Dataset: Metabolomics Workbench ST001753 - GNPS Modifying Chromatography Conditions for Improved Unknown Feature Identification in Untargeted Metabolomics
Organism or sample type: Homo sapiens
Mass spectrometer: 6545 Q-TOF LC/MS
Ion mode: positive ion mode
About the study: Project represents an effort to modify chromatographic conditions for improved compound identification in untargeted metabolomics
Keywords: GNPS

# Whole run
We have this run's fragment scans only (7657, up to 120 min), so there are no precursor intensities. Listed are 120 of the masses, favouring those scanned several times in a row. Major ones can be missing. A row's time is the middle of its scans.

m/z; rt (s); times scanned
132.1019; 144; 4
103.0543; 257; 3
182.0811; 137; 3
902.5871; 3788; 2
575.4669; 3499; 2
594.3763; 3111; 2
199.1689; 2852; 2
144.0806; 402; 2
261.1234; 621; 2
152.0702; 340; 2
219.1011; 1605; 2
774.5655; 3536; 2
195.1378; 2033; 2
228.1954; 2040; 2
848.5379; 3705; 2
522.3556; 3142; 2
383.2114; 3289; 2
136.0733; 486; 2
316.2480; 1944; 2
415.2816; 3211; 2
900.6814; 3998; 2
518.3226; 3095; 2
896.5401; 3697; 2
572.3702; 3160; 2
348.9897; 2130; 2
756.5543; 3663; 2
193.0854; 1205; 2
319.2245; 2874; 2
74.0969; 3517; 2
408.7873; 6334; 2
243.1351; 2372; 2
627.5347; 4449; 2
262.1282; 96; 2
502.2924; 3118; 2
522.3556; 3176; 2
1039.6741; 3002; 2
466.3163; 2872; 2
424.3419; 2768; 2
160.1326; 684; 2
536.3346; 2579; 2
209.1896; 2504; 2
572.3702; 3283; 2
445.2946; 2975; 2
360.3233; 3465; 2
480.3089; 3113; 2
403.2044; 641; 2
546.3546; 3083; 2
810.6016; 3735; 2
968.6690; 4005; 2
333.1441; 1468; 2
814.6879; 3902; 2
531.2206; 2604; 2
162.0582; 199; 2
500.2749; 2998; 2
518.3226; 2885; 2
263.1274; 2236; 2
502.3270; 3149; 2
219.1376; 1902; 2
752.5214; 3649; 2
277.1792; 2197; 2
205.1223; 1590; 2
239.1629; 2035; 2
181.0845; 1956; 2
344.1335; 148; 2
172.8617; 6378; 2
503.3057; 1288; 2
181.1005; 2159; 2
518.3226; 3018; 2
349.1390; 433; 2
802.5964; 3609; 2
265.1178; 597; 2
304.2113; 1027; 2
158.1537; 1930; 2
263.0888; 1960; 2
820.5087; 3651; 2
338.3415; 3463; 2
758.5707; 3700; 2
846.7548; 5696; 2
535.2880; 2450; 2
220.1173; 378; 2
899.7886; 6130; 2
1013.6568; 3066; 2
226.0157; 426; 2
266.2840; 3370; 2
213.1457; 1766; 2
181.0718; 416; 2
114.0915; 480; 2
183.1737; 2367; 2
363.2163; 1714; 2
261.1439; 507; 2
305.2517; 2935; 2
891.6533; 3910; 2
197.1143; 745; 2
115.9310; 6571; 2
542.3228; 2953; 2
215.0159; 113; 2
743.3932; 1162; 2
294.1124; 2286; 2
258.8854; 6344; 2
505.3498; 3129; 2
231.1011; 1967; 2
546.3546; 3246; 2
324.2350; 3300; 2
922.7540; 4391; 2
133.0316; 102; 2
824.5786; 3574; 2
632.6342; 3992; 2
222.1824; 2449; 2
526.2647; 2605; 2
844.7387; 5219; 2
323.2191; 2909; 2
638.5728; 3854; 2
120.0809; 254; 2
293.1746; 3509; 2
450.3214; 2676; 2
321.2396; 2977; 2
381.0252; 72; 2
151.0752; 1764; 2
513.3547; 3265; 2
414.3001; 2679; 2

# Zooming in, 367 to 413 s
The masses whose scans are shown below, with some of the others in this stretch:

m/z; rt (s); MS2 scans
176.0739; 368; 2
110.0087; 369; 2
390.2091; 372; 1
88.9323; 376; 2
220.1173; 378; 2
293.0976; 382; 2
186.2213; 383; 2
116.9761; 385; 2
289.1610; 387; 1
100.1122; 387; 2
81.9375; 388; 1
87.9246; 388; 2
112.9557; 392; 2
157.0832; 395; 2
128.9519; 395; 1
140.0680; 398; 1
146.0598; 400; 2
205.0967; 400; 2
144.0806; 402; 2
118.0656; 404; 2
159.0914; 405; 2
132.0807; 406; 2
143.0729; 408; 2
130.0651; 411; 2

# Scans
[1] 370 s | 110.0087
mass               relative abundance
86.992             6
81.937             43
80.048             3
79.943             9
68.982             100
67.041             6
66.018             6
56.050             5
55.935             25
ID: Likely inorganic or metal-containing ion. (p = 0.80)

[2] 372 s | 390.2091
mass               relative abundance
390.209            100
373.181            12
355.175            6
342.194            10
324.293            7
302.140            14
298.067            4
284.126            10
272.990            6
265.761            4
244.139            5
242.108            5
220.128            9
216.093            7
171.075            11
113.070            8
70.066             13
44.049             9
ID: Losses from the precursor: NH3 to 373.181. Small ions: 113.070 C5H9N2O+, 70.066 C4H8N+, 44.049 C2H6N+. Possible markers: 70.066 (proline immonium).

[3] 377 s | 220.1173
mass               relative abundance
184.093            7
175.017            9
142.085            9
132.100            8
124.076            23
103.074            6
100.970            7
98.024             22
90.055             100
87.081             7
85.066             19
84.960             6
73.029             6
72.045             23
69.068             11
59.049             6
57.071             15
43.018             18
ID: [M+H]+ of C9H17NO5; best candidate, uncertain: pantothenic acid, CC(C)(CO)C(O)C(=O)NCCC(=O)O. A better scan would help confirm this. (p = 0.54).
Peak formulas, by exact mass:
  124.076 C7H10NO+
  98.024 C4H4NO2+
  90.055 C3H8NO2+
  87.081 C5H11O+
  72.045 C3H6NO+
  59.049 C3H7O+
  57.071 C4H9+
  43.018 C2H3O+
Possible structures for C9H17NO5 [M+H]+ (probability):
  pantothenic acid, CC(C)(CO)C(O)C(=O)NCCC(=O)O, p=0.54
  other, p=0.46

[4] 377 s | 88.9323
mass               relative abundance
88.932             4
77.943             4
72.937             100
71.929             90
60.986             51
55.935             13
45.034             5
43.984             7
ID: Likely inorganic or metal-containing ion. (p = 0.80)

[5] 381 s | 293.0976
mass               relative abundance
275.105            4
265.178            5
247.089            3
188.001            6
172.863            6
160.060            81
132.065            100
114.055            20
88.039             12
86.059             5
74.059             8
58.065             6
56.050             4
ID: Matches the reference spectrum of EDTA. Formula C10H16N2O8, ion [M+H]+, structure O=C(O)CN(CCN(CC(=O)O)CC(=O)O)CC(=O)O.
Peak formulas, by exact mass:
  160.060 C6H10NO4+ (piece *CCN(CC(=O)O)CC(=O)O)
  132.065 C5H10NO3+
  114.055 C5H8NO2+
  88.039 C3H6NO2+
  86.059 C4H8NO+
  74.059 C3H8NO+
  56.050 C3H6N+

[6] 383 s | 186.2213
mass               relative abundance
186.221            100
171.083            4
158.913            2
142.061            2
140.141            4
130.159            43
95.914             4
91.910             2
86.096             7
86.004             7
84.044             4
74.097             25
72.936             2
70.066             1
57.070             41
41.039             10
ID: Composition C12H28N+; not identified further. (p = 1.00). Likely class: Organonitrogen compounds.
Peak formulas, by exact mass:
  186.221 precursor
  130.159 C8H20N+
  86.096 C5H12N+
  74.097 C4H12N+
  57.070 C4H9+
  41.039 C3H5+

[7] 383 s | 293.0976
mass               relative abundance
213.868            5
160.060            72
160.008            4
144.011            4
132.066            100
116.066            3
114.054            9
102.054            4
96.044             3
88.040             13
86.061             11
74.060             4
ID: Neutral formula C10H16N2O8 ([M+H]+); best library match EDTA, SMILES OC(=O)CN(CCN(CC(=O)O)CC(=O)O)CC(=O)O. Isomers are not excluded. Compound class: Organic acids and derivatives / Carboxylic acids and derivatives.
Peak formulas, by exact mass:
  160.060 C6H10NO4+ (piece *CCN(CC(=O)O)CC(=O)O)
  132.066 C5H10NO3+
  114.054 C5H8NO2+
  102.054 C4H8NO2+
  88.040 C3H6NO2+
  86.061 C4H8NO+
  74.060 C3H8NO+

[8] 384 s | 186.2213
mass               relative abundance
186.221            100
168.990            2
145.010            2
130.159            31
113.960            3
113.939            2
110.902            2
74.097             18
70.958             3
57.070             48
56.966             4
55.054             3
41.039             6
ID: Composition C12H28N+; not identified further. (p = 1.00). Likely class: Organonitrogen compounds.
Peak formulas, by exact mass:
  186.221 precursor
  130.159 C8H20N+
  74.097 C4H12N+
  57.070 C4H9+
  55.054 C4H7+
  41.039 C3H5+

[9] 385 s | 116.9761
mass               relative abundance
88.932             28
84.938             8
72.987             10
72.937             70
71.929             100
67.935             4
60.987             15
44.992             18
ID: Likely inorganic or metal-containing ion. (p = 0.80)

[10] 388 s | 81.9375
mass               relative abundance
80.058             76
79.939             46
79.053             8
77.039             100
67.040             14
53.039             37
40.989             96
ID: Unknown.

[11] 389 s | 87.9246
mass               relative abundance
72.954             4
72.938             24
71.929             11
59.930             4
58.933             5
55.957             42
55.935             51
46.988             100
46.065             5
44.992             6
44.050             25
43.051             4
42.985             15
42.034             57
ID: Likely inorganic or metal-containing ion. (p = 0.80)

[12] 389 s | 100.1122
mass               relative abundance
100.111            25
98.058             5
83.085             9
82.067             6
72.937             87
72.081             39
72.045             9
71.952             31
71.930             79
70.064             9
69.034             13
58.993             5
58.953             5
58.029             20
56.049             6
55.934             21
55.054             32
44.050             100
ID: Ion C6H14N+, likely [M+H]+ of C6H13N; structure open. Some main peaks are unassigned, so the spectrum may be mixed.

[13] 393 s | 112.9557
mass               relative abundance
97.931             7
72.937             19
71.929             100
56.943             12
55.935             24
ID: Likely inorganic or metal-containing ion. (p = 0.80)

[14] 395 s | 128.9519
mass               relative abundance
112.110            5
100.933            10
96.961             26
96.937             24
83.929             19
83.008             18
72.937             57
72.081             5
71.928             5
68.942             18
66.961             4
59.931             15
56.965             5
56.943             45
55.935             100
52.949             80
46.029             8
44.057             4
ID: Likely inorganic or metal-containing ion. (p = 0.80)

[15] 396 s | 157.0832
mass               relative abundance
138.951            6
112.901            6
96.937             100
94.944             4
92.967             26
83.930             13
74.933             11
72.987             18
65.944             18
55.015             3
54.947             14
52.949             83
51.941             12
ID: Likely inorganic or metal-containing ion. (p = 0.80)

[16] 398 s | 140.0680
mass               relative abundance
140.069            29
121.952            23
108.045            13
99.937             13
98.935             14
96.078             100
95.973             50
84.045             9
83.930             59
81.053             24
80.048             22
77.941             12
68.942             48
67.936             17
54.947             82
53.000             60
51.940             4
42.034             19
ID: Best ion formula, uncertain: C5H11NNaO2+. This spectrum alone may not be enough to confirm it. Some main peaks are unassigned, so the spectrum may be mixed.

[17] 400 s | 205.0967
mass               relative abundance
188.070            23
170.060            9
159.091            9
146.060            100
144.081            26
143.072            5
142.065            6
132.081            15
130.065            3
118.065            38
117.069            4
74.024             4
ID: [M+H]+, C11H12N2O2, NC(Cc1c[nH]c2ccccc12)C(=O)O, Tryptophan [level 2].
Peak formulas, by exact mass:
  188.070 C11H10NO2+
  170.060 C11H8NO+
  159.091 C10H11N2+ tryptophan immonium
  146.060 C9H8NO+
  144.081 C10H10N+
  142.065 C10H8N+
  132.081 C9H10N+ (piece *Cc1c[nH]c2ccccc12)
  130.065 C9H8N+ indolylmethyl (quinolinium)
  118.065 C8H8N+ (piece *c1c[nH]c2ccccc12)
  74.024 C2H4NO2+

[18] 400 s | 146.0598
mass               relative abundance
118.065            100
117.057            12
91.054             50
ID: Composition C9H8NO+; not identified further. Possibly formed in the source. (p = 1.00).
Peak formulas, by exact mass:
  118.065 C8H8N+
  117.057 C8H7N+•
  91.054 C7H7+

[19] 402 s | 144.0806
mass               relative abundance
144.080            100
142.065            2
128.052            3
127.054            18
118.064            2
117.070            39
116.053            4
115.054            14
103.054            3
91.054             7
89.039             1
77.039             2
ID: Composition C10H10N+; not identified further. Possibly formed in the source. (p = 1.00).
Peak formulas, by exact mass:
  144.080 precursor
  127.054 C10H7+
  117.070 C9H9+
  115.054 C9H7+
  103.054 C8H7+
  91.054 C7H7+
  77.039 C6H5+

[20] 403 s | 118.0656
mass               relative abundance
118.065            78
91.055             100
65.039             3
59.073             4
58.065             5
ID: Composition C8H8N+; not identified further. Possibly formed in the source. (p = 1.00).
Peak formulas, by exact mass:
  118.065 precursor
  91.055 C7H7+

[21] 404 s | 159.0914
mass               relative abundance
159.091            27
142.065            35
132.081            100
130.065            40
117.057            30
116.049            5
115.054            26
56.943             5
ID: Ion C10H11N2+, likely [M+H]+ of C10H10N2; structure open. (p = 0.93).
Peak formulas, by exact mass:
  159.091 precursor
  142.065 C10H8N+
  132.081 C9H10N+
  130.065 C9H8N+
  117.057 C8H7N+•
  116.049 C8H6N+
  115.054 C9H7+
Possible structures for C10H10N2 [M+H]+ (probability):
  1,2,3,4-tetrahydropyrrolo[2,3-b]indole, c1ccc2c3c([nH]c2c1)NCC3, p=0.39
  3-(aziridin-2-yl)-1H-indole, c1ccc2c(C3CN3)c[nH]c2c1, p=0.10
  2-(1H-indol-3-yl)ethanimine, N=CCc1c[nH]c2ccccc12, p=0.06
  other, p=0.45

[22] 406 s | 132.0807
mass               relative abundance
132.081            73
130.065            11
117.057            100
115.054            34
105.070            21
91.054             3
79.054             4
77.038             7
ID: Composition C9H10N+; not identified further. Possibly formed in the source. (p = 1.00).
Peak formulas, by exact mass:
  132.081 precursor
  117.057 C8H7N+•
  115.054 C9H7+
  105.070 C8H9+
  79.054 C6H7+
  77.038 C6H5+

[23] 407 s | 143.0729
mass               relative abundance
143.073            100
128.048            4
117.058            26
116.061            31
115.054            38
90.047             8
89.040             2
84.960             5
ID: Losses from the precursor: HCN to 116.061. Small ions: 128.048 C9H6N+, 115.054 C9H7+.

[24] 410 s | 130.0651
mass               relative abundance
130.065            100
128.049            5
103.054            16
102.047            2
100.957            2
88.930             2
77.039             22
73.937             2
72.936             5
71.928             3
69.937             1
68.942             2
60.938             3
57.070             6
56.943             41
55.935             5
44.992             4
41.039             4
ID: Composition C9H8N+; not identified further.

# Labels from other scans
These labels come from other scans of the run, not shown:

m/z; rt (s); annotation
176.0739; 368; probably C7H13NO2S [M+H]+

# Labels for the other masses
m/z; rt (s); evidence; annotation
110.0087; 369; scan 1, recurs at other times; probably an inorganic or metal-containing ion (perhaps background, or a peak's tail)
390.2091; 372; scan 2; unknown
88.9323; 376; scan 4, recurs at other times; probably an inorganic or metal-containing ion (perhaps background, or a peak's tail)
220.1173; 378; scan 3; tentatively pantothenic acid, C9H17NO5 [M+H]+
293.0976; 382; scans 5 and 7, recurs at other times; putatively EDTA, C10H16N2O8 [M+H]+, usually a lab contaminant (perhaps background, or a peak's tail)
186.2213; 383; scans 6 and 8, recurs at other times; C12H28N+ (perhaps background, or a peak's tail)
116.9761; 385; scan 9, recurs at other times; probably an inorganic or metal-containing ion (perhaps background, or a peak's tail)
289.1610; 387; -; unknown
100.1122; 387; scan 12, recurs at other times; probably C6H13N [M+H]+ (the spectrum may be mixed) (perhaps background, or a peak's tail)
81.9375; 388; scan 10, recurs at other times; unknown (perhaps background, or a peak's tail)
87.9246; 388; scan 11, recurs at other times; probably an inorganic or metal-containing ion (perhaps background, or a peak's tail)
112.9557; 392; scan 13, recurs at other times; probably an inorganic or metal-containing ion (perhaps background, or a peak's tail)
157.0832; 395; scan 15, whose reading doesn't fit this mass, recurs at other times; unknown (perhaps background, or a peak's tail)
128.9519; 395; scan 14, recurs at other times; probably an inorganic or metal-containing ion (perhaps background, or a peak's tail)
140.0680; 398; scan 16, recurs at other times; tentatively C5H11NNaO2+ (the spectrum may be mixed) (perhaps background, or a peak's tail)
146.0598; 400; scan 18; C9H8NO+
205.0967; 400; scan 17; putatively Tryptophan, C11H12N2O2 [M+H]+
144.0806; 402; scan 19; C10H10N+
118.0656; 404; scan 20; C8H8N+
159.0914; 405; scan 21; probably C10H10N2 [M+H]+
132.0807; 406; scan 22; C9H10N+
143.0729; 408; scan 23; unknown
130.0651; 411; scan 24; probably C9H8N+